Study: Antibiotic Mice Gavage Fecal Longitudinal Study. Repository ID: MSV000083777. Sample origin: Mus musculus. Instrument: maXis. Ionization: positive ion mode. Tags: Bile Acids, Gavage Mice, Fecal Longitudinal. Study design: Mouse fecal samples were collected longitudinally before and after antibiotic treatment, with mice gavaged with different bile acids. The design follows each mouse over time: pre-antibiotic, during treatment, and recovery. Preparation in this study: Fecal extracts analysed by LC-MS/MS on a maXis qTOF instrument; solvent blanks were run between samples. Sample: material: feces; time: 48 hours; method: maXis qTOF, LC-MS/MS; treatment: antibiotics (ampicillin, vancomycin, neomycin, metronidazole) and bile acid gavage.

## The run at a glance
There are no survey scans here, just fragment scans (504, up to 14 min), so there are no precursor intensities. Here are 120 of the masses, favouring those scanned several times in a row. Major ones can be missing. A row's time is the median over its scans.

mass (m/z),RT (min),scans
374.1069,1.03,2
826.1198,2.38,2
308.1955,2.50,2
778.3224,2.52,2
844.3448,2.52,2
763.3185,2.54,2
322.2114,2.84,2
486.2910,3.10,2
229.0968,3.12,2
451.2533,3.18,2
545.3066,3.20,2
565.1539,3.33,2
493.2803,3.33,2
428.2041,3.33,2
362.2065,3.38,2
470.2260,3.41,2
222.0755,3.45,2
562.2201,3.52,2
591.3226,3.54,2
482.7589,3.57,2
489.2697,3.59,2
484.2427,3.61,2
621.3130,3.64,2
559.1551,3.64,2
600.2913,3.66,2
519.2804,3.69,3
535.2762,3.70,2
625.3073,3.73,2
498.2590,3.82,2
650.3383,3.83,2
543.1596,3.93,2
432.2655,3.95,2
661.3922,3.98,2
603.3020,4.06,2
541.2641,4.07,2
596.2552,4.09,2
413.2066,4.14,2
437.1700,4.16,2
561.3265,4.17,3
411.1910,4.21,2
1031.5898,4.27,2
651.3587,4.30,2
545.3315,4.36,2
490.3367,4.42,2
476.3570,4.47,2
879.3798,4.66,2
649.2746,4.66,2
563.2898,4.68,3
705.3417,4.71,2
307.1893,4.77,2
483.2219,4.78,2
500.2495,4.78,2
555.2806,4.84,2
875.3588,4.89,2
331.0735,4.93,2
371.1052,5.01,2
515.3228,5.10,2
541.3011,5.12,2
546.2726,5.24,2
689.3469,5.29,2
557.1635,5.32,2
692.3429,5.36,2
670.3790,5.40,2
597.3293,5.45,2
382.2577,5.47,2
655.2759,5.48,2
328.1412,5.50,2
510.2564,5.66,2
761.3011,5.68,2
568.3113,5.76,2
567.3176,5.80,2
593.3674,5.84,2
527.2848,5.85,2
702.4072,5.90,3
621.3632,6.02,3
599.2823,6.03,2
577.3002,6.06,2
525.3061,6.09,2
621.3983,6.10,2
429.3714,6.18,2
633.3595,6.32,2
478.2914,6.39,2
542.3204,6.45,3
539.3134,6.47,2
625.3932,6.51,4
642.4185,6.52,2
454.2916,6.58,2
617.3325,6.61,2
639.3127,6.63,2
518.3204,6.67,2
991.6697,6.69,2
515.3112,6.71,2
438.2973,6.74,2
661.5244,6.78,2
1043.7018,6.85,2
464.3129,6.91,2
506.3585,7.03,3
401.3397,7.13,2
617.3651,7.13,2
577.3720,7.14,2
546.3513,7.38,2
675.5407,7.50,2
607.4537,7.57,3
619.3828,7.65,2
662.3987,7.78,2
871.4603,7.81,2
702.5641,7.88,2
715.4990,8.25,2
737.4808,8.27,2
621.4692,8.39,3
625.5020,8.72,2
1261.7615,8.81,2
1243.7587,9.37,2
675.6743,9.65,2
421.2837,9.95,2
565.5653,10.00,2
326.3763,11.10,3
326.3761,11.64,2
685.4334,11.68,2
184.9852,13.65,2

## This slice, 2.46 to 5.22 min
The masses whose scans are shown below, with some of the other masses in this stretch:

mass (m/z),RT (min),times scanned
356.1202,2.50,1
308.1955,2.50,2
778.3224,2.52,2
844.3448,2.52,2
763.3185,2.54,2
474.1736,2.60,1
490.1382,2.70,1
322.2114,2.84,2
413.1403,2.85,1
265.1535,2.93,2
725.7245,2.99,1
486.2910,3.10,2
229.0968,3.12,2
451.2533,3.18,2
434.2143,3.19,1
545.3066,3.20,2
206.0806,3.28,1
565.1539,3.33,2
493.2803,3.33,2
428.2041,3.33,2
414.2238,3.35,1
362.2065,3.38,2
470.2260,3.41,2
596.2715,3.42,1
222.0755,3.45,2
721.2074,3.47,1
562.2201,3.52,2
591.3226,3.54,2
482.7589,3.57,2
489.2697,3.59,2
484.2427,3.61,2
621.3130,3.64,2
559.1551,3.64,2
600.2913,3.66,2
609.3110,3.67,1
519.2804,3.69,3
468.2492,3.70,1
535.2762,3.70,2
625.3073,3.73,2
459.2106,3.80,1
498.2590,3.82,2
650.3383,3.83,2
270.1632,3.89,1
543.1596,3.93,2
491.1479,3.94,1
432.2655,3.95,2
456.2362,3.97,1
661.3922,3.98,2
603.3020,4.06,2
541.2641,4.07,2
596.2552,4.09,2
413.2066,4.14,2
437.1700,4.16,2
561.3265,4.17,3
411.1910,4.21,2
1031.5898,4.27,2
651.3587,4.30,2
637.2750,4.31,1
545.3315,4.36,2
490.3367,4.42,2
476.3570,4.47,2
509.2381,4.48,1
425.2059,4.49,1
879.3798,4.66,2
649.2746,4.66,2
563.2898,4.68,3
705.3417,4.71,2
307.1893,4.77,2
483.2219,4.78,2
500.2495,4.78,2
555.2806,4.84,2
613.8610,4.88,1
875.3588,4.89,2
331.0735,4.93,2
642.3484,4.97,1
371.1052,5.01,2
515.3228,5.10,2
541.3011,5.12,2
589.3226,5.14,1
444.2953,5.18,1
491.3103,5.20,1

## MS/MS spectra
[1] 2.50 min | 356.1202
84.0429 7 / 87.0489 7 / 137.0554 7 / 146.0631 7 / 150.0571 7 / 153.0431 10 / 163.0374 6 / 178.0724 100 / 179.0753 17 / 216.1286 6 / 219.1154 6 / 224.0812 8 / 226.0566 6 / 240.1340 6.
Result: [M+H]+ of C13H17N5O7; best candidate, uncertain: CC(Nc1nc(O)c2ncn(C3OC(CO)C(O)C3O)c2n1)C(=O)O. (p = 0.57).
Chance of each structure for C13H17N5O7 [M+H]+:
  0.57 CC(Nc1nc(O)c2ncn(C3OC(CO)C(O)C3O)c2n1)C(=O)O
  0.43 not listed
Annotated peaks:
  m/z 137.0554 C3H9N2O4+
  m/z 178.0724 C7H8N5O+
  m/z 226.0566 C7H8N5O4+
  m/z 240.1340 C11H18N3O3+

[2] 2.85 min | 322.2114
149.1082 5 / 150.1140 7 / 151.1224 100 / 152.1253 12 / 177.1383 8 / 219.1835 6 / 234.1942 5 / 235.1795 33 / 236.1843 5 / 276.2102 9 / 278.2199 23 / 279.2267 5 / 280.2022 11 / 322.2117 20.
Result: Precursor loses C2H2O to 280.2022. Small ions: 151.1224 C9H15N2+. Tentative formulas, best first: C17H28N3O3+, score 0.38. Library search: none.

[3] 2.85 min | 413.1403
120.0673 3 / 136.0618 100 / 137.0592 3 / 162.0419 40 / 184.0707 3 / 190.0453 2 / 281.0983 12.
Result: [M+H]+ of C15H20N6O8, probably N6-Threonylcarbamoyladenosine, CC(O)C(NC(=O)Nc1ncnc2c1ncn2C1OC(CO)C(O)C1O)C(=O)O. (p = 0.73). Likely class: Purine nucleosides.
Chance of each structure for C15H20N6O8 [M+H]+:
  0.73 N6-Threonylcarbamoyladenosine, CC(O)C(NC(=O)Nc1ncnc2c1ncn2C1OC(CO)C(O)C1O)C(=O)O
  0.27 not listed
Annotated peaks:
  m/z 136.0618 C5H6N5+ protonated adenine
  m/z 162.0419 C8H6N2O2+•
  m/z 281.0983 C10H13N6O4+ from *n1cnc2c(NC(=O)NC(C(=O)O)C(C)O)ncnc21

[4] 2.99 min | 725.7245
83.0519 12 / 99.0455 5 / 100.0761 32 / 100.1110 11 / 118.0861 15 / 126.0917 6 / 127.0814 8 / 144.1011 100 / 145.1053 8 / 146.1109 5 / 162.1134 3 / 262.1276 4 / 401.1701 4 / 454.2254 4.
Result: Small ions: 126.0917 C7H12NO+, 118.0861 C5H12NO2+, 100.1110 C6H14N+, 100.0761 C5H10NO+. No confident formula. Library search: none.

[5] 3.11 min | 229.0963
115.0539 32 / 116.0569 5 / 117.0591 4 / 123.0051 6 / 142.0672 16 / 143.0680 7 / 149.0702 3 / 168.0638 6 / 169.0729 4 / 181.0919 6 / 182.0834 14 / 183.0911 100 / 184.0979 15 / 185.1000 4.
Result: [M+H]+ of C13H12N2O2, probably CC1=NC(C(=O)O)Cc2c1[nH]c1ccccc21. (p = 0.70).
Chance of each structure for C13H12N2O2 [M+H]+:
  0.70 CC1=NC(C(=O)O)Cc2c1[nH]c1ccccc21
  0.30 not listed
Annotated peaks:
  m/z 115.0539 C9H7+
  m/z 182.0834 C12H10N2+•
  m/z 183.0911 C12H11N2+ (CH2O2 lost)
  m/z 184.0979 C12H12N2+•

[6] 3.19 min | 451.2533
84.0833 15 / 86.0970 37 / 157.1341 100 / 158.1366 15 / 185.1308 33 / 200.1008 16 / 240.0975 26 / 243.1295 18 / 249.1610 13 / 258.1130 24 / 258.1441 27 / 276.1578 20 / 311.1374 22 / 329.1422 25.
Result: Small ions: 157.1341 C8H17N2O+, 86.0970 C5H12N+. Often a marker: 86.0970 (leucine or isoleucine immonium); isomers are possible. No confident formula. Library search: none.

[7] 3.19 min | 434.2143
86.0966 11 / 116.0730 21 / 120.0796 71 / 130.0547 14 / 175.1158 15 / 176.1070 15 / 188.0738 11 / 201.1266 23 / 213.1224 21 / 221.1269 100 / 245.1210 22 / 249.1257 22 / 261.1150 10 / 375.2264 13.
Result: Small ions: 120.0796 C8H10N+, 86.0966 C5H12N+. Often a marker: 120.0796 (phenylalanine immonium); isomers are possible. No confident formula. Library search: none.

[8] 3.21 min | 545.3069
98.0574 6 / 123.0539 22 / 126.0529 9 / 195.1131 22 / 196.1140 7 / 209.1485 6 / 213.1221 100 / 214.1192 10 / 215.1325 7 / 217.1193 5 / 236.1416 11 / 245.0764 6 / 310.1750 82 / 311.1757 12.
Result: C27H41N6O6+; most likely C27H40N6O6 as [M+H]+. No structure assigned. (p = 0.75).
Annotated peaks:
  m/z 195.1131 C10H15N2O2+
  m/z 209.1485 C8H21N2O4+
  m/z 213.1221 C10H17N2O3+
  m/z 217.1193 C10H13N6+
  m/z 236.1416 C17H18N+
  m/z 310.1750 C15H24N3O4+

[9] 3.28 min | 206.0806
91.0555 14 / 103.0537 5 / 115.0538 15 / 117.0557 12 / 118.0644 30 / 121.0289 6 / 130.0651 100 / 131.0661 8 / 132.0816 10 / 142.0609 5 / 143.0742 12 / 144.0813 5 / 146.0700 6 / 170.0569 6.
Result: [M+H]+ of C11H11NO3; best candidate, uncertain: Indolelactic acid, O=C(O)C(O)Cc1c[nH]c2ccccc12. (p = 0.64). Likely class: Indoles and derivatives.
Chance of each structure for C11H11NO3 [M+H]+:
  0.64 Indolelactic acid, O=C(O)C(O)Cc1c[nH]c2ccccc12
  0.10 2-hydroxy-3-(1H-indol-6-yl)propanoic acid, O=C(O)C(O)Cc1ccc2cc[nH]c2c1
  0.05 2-hydroxy-3-(1H-indol-5-yl)propanoic acid, O=C(O)C(O)Cc1ccc2[nH]ccc2c1
  0.21 not listed
Annotated peaks:
  m/z 103.0537 C8H7+
  m/z 115.0538 C9H7+ (C2H5NO3 lost)
  m/z 118.0644 C8H8N+ (C3H4O3 lost)
  m/z 121.0289 C7H5O2+ (C4H7NO lost)
  m/z 130.0651 C9H8N+ (C2H4O3 lost)
  m/z 144.0813 C10H10N+ (CH2O3 lost)

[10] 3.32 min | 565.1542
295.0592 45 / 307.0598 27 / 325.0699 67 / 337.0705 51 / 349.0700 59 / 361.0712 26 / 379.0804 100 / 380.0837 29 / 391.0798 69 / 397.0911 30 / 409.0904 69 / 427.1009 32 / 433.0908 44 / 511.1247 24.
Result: Composition C26H29O14+; not identified further. (p = 1.00). Likely class: Flavonoids.
Annotated peaks:
  m/z 295.0592 C17H11O5+
  m/z 307.0598 C18H11O5+
  m/z 325.0699 C18H13O6+
  m/z 337.0705 C19H13O6+
  m/z 397.0911 C21H17O8+
  m/z 427.1009 C22H19O9+
  m/z 433.0908 C24H17O8+
  m/z 511.1247 C26H23O11+ (3 H2O lost)

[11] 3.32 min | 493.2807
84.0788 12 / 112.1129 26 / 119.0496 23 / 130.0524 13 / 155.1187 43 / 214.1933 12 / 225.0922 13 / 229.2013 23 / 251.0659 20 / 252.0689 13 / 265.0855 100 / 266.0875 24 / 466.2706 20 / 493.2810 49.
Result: Tentatively O=C1C2c3cc(ccc3OC2c2ccc(O)cc2)C2CC(O)=NCCCN1CCCCNCCCN2 or a related isomer (C28H36N4O4, [M+H]+). A better scan would help confirm this. (p = 0.51).
Chance of each structure for C28H36N4O4 [M+H]+:
  0.30 O=C1C2c3cc(ccc3OC2c2ccc(O)cc2)C2CC(O)=NCCCN1CCCCNCCCN2
  0.07 O=C1CC2NCCCCNCCCN(CCCN1)C(=O)C1c3cc2ccc3OC1c1ccc(O)cc1
  0.06 O=C1CC2NCCCNCCCCN(CCCN1)C(=O)C=Cc1ccc(O)c(c1)Oc1ccc2cc1
  0.05 O=C1CC2NCCCNCCCCN(CCCN1)C(=O)C1c3c(cccc32)OC1c1ccc(O)cc1
  0.52 not listed
Annotated peaks:
  m/z 119.0496 C8H7O+
  m/z 130.0524 C8H6N2+•
  m/z 229.2013 C11H25N4O+
  m/z 265.0855 C17H13O3+
  m/z 466.2706 C27H36N3O4+ (HCN lost)
  m/z 493.2810 C28H37N4O4+ (precursor)

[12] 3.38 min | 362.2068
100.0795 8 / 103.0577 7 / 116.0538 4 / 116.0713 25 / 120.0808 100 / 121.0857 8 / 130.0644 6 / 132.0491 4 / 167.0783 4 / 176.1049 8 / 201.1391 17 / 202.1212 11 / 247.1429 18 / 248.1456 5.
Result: Tentatively Val-Phe-Pro, CC(C)C(N)C(=O)NC(Cc1ccccc1)C(=O)N1CCCC1C(=O)O or a related isomer (C19H27N3O4, [M+H]+). (p = 0.52). Likely class: Carboxylic acids and derivatives.
Chance of each structure for C19H27N3O4 [M+H]+:
  0.07 Val-Phe-Pro, CC(C)C(N)C(=O)NC(Cc1ccccc1)C(=O)N1CCCC1C(=O)O
  0.05 Phe-Val-Pro, CC(C)C(NC(=O)C(N)Cc1ccccc1)C(=O)N1CCCC1C(=O)O
  0.88 not listed
Annotated peaks:
  m/z 120.0808 C8H10N+
  m/z 130.0644 C9H8N+
  m/z 201.1391 C13H17N2+
  m/z 202.1212 C13H16NO+
  m/z 247.1429 C14H19N2O2+

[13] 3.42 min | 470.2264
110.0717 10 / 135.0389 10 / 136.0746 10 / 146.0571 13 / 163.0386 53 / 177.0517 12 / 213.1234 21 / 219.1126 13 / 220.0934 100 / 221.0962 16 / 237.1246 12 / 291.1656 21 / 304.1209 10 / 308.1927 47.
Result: [M+H]+ of C25H31N3O6; probably Di-caffeoyl-spermidine, O=C(C=Cc1ccc(O)c(O)c1)NCCCCNCCCNC(=O)C=Cc1ccc(O)c(O)c1 or a near isomer. (p = 0.84).
Chance of each structure for C25H31N3O6 [M+H]+:
  0.45 Di-caffeoyl-spermidine, O=C(C=Cc1ccc(O)c(O)c1)NCCCCNCCCNC(=O)C=Cc1ccc(O)c(O)c1
  0.11 NCCCCN(CCCNC(=O)C=Cc1ccc(O)c(O)c1)C(=O)C=Cc1ccc(O)c(O)c1
  0.10 NCCCCNCCCN(C(=O)C=Cc1ccc(O)c(O)c1)C(=O)C=Cc1ccc(O)c(O)c1
  0.08 NCCCN(CCCCNC(=O)C=Cc1ccc(O)c(O)c1)C(=O)C=Cc1ccc(O)c(O)c1
  0.26 not listed
Annotated peaks:
  m/z 110.0717 C5H8N3+
  m/z 135.0389 C3H7N2O4+
  m/z 136.0746 C8H10NO+
  m/z 163.0386 C9H7O3+
  m/z 213.1234 C10H17N2O3+
  m/z 219.1126 C12H15N2O2+
  m/z 237.1246 C15H15N3+•

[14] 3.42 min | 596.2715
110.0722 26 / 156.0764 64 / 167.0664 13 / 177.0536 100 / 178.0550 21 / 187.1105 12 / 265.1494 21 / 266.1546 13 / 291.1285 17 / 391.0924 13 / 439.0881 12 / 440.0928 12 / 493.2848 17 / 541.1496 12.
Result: Tentative composition C29H42NO12+. The call may need more than this one scan. (p = 0.57).
Annotated peaks:
  m/z 177.0536 C10H9O3+
  m/z 187.1105 C13H15O+
  m/z 266.1546 C18H20NO+
  m/z 439.0881 C19H19O12+
  m/z 440.0928 C19H20O12+•

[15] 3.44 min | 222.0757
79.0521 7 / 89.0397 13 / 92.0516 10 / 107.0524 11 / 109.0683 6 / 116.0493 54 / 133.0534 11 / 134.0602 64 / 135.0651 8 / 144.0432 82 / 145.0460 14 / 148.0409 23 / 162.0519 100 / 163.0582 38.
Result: Tentative composition C11H12NO4+. A better scan would help confirm this.

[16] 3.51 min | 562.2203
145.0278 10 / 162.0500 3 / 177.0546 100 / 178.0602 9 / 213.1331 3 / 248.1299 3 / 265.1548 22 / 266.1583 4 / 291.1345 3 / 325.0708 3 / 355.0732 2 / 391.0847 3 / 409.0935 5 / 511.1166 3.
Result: C27H36N3O8S+; most likely C27H35N3O8S as [M+H]+. No structure assigned. (p = 0.82). Likely class: Cinnamic acids and derivatives.
Chance of each structure for C27H35N3O8S [M+H]+:
  0.17 COc1cc(C=CC(=O)NCCCCNC(=O)CC(SCC(N)C(=O)O)c2ccc(O)c(OC)c2)ccc1O (in silico)
  0.83 not listed
Annotated peaks:
  m/z 145.0278 C9H5O2+
  m/z 177.0546 C10H9O3+
  m/z 265.1548 C14H21N2O3+
  m/z 409.0935 C19H21O8S+

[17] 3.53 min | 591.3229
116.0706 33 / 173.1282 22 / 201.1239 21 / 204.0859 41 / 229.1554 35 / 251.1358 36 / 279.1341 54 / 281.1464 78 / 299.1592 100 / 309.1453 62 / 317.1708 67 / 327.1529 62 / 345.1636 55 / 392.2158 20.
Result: C26H47N4O11+; most likely C26H46N4O11 as [M+H]+. No structure assigned. (p = 0.74).
Annotated peaks:
  m/z 116.0706 C5H10NO2+
  m/z 173.1282 C8H17N2O2+
  m/z 201.1239 C9H17N2O3+
  m/z 204.0859 C8H14NO5+
  m/z 229.1554 C11H21N2O3+
  m/z 279.1341 C14H19N2O4+
  m/z 299.1592 C14H23N2O5+
  m/z 309.1453 C15H21N2O5+
  m/z 317.1708 C14H25N2O6+
  m/z 327.1529 C15H23N2O6+
  m/z 345.1636 C15H25N2O7+

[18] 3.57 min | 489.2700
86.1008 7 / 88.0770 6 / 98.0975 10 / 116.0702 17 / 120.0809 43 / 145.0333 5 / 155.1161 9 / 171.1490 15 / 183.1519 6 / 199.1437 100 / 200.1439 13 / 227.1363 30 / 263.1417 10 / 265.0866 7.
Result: Tentative composition C25H37N4O6+. (p = 0.54).
Annotated peaks:
  m/z 116.0702 C5H10NO2+
  m/z 120.0809 C8H10N+
  m/z 171.1490 C9H19N2O+
  m/z 199.1437 C10H19N2O2+
  m/z 200.1439 C14H18N+
  m/z 263.1417 C19H19O+
  m/z 265.0866 C17H13O3+

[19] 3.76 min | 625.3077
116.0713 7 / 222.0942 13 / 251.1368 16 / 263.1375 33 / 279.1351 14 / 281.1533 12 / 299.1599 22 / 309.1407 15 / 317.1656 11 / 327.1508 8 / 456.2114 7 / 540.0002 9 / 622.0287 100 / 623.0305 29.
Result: C29H45N4O11+; most likely C29H44N4O11 as [M+H]+. No structure assigned. (p = 0.74).
Annotated peaks:
  m/z 116.0713 C5H10NO2+
  m/z 263.1375 C14H19N2O3+
  m/z 279.1351 C17H17N3O+•
  m/z 281.1533 C19H21O2+
  m/z 299.1599 C14H23N2O5+
  m/z 309.1407 C10H21N4O7+
  m/z 327.1508 C10H23N4O8+

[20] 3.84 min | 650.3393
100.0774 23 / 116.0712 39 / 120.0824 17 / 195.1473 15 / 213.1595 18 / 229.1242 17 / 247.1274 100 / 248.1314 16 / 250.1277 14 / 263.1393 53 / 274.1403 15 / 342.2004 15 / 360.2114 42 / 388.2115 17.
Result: C31H48N5O10+; most likely C31H47N5O10 as [M+H]+. No structure assigned. (p = 0.77). Likely class: Carboxylic acids and derivatives.
Annotated peaks:
  m/z 116.0712 C5H10NO2+
  m/z 195.1473 C9H17N5+•
  m/z 213.1595 C11H21N2O2+
  m/z 247.1274 C10H19N2O5+
  m/z 250.1277 C10H20NO6+
  m/z 263.1393 C14H19N2O3+
  m/z 342.2004 C16H28N3O5+
  m/z 360.2114 C16H30N3O6+
  m/z 388.2115 C22H30NO5+

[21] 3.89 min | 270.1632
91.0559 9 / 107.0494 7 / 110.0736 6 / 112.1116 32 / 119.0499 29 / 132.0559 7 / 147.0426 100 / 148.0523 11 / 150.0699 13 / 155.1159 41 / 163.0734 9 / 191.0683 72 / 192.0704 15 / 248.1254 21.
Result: Small ions: 112.1116 C7H14N+, 107.0494 C7H7O+. No confident formula. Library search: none.

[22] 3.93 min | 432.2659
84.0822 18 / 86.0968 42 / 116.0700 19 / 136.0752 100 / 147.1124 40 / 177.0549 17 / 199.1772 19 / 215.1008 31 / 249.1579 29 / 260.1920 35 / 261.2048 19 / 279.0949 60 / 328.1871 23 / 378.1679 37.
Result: Small ions: 147.1124 C6H15N2O2+, 116.0700 C5H10NO2+, 86.0968 C5H12N+. Often a marker: 86.0968 (leucine or isoleucine immonium); isomers are possible. No confident formula. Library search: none.

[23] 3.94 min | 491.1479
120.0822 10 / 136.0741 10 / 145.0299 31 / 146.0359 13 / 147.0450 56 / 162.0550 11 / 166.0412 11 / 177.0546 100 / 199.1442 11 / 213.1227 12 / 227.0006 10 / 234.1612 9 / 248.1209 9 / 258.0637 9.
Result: Tentative composition C23H27N2O8S+. A better scan would help confirm this. (p = 0.74).
Annotated peaks:
  m/z 162.0550 C9H8NO2+
  m/z 177.0546 C10H9O3+
  m/z 199.1442 C10H19N2O2+
  m/z 213.1227 C10H17N2O3+
  m/z 227.0006 C9H7O5S+
  m/z 258.0637 C7H16NO7S+

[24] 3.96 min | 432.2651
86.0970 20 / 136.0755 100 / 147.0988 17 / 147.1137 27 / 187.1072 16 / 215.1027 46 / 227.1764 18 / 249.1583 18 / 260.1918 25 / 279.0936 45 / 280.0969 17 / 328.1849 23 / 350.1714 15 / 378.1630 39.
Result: Small ions: 86.0970 C5H12N+. No confident formula. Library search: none.

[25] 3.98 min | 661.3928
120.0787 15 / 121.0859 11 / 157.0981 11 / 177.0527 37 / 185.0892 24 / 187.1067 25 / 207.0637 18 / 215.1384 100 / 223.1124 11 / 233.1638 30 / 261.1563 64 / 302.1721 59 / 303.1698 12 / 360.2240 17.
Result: C33H53N6O8+; most likely C33H52N6O8 as [M+H]+. No structure assigned. (p = 0.90). Likely class: Polypeptides. A better scan would help confirm this.
Chance of each structure for C33H52N6O8 [M+H]+:
  0.07 CC(C)CC(NC(=O)C(N)Cc1ccccc1)C(=O)NC(C(=O)NC(CO)C(=O)N1CCCC1C(=O)NC(C(=O)O)C(C)C)C(C)C (in silico)
  0.04 CCC(C)C(NC(=O)C(N)Cc1ccccc1)C(=O)NC(C(=O)NC(CO)C(=O)N1CCCC1C(=O)NC(C(=O)O)C(C)C)C(C)C (in silico)
  0.89 not listed
Annotated peaks:
  m/z 121.0859 C5H13O3+
  m/z 177.0527 C8H7N3O2+•
  m/z 185.0892 C6H11N5O2+•
  m/z 187.1067 C8H15N2O3+
  m/z 215.1384 C10H19N2O3+
  m/z 223.1124 C16H15O+
  m/z 233.1638 C14H21N2O+
  m/z 303.1698 C17H23N2O3+
  m/z 360.2240 C15H30N5O5+

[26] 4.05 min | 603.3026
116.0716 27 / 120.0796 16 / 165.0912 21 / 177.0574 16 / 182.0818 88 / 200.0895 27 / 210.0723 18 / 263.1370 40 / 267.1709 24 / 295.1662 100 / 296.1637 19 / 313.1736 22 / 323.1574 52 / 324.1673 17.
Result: Tentative composition C30H43N4O9+. (p = 0.69).
Annotated peaks:
  m/z 120.0796 C8H10N+
  m/z 165.0912 C10H13O2+
  m/z 177.0574 C13H7N+•
  m/z 182.0818 C9H12NO3+
  m/z 200.0895 C7H12N4O3+•
  m/z 210.0723 C5H12N3O6+
  m/z 263.1370 C14H19N2O3+
  m/z 267.1709 C14H23N2O3+
  m/z 295.1662 C15H23N2O4+
  m/z 296.1637 C19H22NO2+
  m/z 313.1736 C15H25N2O5+
  m/z 324.1673 C16H24N2O5+•

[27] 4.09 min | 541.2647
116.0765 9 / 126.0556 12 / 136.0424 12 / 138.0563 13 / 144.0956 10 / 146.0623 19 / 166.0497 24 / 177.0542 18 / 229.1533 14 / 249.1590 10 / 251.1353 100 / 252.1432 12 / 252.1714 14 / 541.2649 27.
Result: Small ions: 126.0556 C6H8NO2+. No confident formula. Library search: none.

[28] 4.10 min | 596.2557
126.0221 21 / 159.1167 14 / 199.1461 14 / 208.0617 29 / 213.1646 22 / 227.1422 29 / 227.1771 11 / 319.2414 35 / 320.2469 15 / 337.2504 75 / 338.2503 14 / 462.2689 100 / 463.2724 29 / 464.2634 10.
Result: Tentatively 3-Sulfocholyltaurine, CC(CCC(=O)NCCS(=O)(=O)O)C1CCC2C3C(O)CC4CC(OS(=O)(=O)O)CCC4(C)C3CC(O)C12C or a related isomer (C26H45NO10S2, [M+H]+). (p = 0.52). Likely class: Steroids and steroid derivatives.
Chance of each structure for C26H45NO10S2 [M+H]+:
  0.40 3-Sulfocholyltaurine, CC(CCC(=O)NCCS(=O)(=O)O)C1CCC2C3C(O)CC4CC(OS(=O)(=O)O)CCC4(C)C3CC(O)C12C
  0.13 CC(CCC(=O)NCCS(=O)(=O)O)C1CCC2C3C(OS(=O)(=O)O)CC4CC(O)CCC4(C)C3CC(O)C12C
  0.06 CC(CCC(=O)NCCS(=O)(=O)O)C1CCC2C3C(OS(=O)(=O)O)C(O)C4CC(O)CCC4(C)C3CCC12C
  0.41 not listed
Annotated peaks:
  m/z 126.0221 C2H8NO3S+
  m/z 159.1167 C12H15+
  m/z 227.1422 C16H19O+
  m/z 319.2414 C24H31+
  m/z 337.2504 C24H33O+
  m/z 338.2503 C20H36NOS+
  m/z 464.2634 C25H38NO7+

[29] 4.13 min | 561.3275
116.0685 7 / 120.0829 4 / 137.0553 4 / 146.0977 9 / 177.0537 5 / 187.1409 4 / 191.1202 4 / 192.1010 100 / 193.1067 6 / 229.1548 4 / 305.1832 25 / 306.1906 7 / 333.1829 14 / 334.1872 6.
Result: C29H45N4O7+; most likely C29H44N4O7 as [M+H]+. No structure assigned. (p = 0.89).
Annotated peaks:
  m/z 137.0553 C3H9N2O4+
  m/z 177.0537 C10H9O3+
  m/z 192.1010 C11H14NO2+
  m/z 229.1548 C11H21N2O3+
  m/z 306.1906 C14H28NO6+

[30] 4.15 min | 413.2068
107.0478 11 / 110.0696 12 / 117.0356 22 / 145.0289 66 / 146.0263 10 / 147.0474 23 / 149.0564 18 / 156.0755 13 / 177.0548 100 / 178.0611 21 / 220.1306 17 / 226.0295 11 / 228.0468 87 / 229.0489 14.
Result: C23H29N2O5+; most likely C23H28N2O5 as [M+H]+. No structure assigned.

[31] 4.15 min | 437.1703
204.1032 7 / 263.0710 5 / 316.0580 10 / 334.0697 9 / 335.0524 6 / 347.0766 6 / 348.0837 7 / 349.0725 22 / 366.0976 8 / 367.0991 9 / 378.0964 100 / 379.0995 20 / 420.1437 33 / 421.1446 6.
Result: Precursor loses NH3 to 420.1437, C3H9N to 378.0964. No confident formula. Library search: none.

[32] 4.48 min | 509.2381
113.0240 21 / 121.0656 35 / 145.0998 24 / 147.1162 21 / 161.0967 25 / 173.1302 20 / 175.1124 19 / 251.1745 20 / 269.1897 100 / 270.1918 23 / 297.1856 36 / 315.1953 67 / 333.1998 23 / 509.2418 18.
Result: Tentative composition C26H37O10+. A better scan would help confirm this.

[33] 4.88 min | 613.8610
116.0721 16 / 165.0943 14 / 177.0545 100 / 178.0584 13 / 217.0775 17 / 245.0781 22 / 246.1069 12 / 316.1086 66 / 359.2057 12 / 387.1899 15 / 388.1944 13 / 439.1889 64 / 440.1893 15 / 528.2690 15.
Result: No confident formula. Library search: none.

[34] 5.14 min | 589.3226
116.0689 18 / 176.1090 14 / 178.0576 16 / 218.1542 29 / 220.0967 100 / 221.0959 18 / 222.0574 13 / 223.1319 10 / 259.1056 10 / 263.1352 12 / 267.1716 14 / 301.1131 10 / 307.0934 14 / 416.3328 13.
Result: No confident formula. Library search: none.

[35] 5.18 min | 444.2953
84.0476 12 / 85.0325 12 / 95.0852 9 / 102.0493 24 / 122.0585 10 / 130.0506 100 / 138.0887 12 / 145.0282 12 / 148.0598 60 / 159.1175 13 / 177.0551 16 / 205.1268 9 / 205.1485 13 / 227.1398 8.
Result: Tentatively 2-(17-carboxyheptadecanoylamino)pentanedioic acid, O=C(O)CCCCCCCCCCCCCCCCC(=O)NC(CCC(=O)O)C(=O)O or a related isomer (C23H41NO7, [M+H]+). (p = 0.67). Likely class: Carboxylic acids and derivatives.
Annotated peaks:
  m/z 95.0852 C7H11+
  m/z 130.0506 C5H8NO3+
  m/z 145.0282 C9H5O2+
  m/z 148.0598 C5H10NO4+
  m/z 177.0551 C10H9O3+

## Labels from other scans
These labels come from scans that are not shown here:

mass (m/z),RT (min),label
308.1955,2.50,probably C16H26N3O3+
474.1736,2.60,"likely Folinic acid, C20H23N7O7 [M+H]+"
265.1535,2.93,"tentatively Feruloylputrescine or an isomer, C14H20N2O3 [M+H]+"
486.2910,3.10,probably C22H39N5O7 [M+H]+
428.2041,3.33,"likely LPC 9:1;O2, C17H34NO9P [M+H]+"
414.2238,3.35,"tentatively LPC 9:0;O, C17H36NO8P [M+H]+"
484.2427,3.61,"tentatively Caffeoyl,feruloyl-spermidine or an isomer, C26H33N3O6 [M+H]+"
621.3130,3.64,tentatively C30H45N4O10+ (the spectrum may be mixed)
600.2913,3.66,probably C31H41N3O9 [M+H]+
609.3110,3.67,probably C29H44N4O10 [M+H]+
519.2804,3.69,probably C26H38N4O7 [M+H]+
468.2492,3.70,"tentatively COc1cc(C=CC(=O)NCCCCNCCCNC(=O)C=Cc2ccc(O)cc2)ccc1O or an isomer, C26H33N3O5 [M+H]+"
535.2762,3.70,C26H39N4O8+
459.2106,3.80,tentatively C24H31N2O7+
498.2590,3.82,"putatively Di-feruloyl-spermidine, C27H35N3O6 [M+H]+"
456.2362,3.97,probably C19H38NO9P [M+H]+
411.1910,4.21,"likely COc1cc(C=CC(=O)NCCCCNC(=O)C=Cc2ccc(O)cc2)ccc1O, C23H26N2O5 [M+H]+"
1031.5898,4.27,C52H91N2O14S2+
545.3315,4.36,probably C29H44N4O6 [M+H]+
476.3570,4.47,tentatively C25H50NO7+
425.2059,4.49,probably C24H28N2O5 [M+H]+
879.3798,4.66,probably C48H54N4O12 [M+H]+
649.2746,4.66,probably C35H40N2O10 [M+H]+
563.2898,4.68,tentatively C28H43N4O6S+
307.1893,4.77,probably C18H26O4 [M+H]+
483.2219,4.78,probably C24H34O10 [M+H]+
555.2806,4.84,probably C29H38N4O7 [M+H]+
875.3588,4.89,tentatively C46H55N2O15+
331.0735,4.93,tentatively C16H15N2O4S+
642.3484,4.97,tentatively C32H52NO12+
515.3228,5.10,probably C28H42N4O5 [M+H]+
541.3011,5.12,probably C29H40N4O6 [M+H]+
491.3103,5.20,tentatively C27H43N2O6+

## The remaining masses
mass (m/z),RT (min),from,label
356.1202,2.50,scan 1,"tentatively CC(Nc1nc(O)c2ncn(C3OC(CO)C(O)C3O)c2n1)C(=O)O, C13H17N5O7 [M+H]+"
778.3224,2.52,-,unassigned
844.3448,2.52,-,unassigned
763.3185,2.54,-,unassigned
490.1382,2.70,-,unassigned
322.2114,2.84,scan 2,unassigned
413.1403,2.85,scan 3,"likely N6-Threonylcarbamoyladenosine, C15H20N6O8 [M+H]+"
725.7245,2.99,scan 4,unassigned
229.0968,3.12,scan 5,"likely CC1=NC(C(=O)O)Cc2c1[nH]c1ccccc21, C13H12N2O2 [M+H]+"
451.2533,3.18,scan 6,unassigned
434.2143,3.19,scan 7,unassigned
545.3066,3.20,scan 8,probably C27H40N6O6 [M+H]+
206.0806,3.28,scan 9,"tentatively Indolelactic acid, C11H11NO3 [M+H]+"
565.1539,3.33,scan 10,C26H29O14+
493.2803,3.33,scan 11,"tentatively O=C1C2c3cc(ccc3OC2c2ccc(O)cc2)C2CC(O)=NCCCN1CCCCNCCCN2 or an isomer, C28H36N4O4 [M+H]+"
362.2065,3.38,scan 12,"tentatively Val-Phe-Pro or an isomer, C19H27N3O4 [M+H]+"
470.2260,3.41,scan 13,"likely Di-caffeoyl-spermidine or an isomer, C25H31N3O6 [M+H]+"
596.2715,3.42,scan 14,tentatively C29H42NO12+
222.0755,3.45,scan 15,tentatively C11H12NO4+
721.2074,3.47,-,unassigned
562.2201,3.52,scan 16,probably C27H35N3O8S [M+H]+
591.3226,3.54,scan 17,probably C26H46N4O11 [M+H]+
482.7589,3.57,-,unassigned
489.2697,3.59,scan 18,tentatively C25H37N4O6+
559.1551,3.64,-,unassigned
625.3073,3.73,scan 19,probably C29H44N4O11 [M+H]+
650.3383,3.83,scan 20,probably C31H47N5O10 [M+H]+
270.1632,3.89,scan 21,unassigned
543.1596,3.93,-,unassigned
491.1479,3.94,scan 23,tentatively C23H27N2O8S+
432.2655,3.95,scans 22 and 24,unassigned
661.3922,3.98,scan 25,probably C33H52N6O8 [M+H]+
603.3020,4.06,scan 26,tentatively C30H43N4O9+
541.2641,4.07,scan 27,unassigned
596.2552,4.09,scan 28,"tentatively 3-Sulfocholyltaurine or an isomer, C26H45NO10S2 [M+H]+"
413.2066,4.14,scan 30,probably C23H28N2O5 [M+H]+
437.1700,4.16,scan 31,unassigned
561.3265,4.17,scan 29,probably C29H44N4O7 [M+H]+
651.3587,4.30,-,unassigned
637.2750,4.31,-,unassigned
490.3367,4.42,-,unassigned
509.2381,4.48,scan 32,tentatively C26H37O10+
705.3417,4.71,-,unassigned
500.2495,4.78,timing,probably [M+NH4]+ of the molecule that gives 483.2219 (C24H34O10)
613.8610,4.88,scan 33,unassigned
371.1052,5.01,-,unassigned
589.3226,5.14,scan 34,unassigned
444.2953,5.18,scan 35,"tentatively 2-(17-carboxyheptadecanoylamino)pentanedioic acid or an isomer, C23H41NO7 [M+H]+"

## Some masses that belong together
- At 4.78 min, 2 masses probably come from one molecule, C24H34O10: 483.2219 [M+H]+ and 500.2495 [M+NH4]+.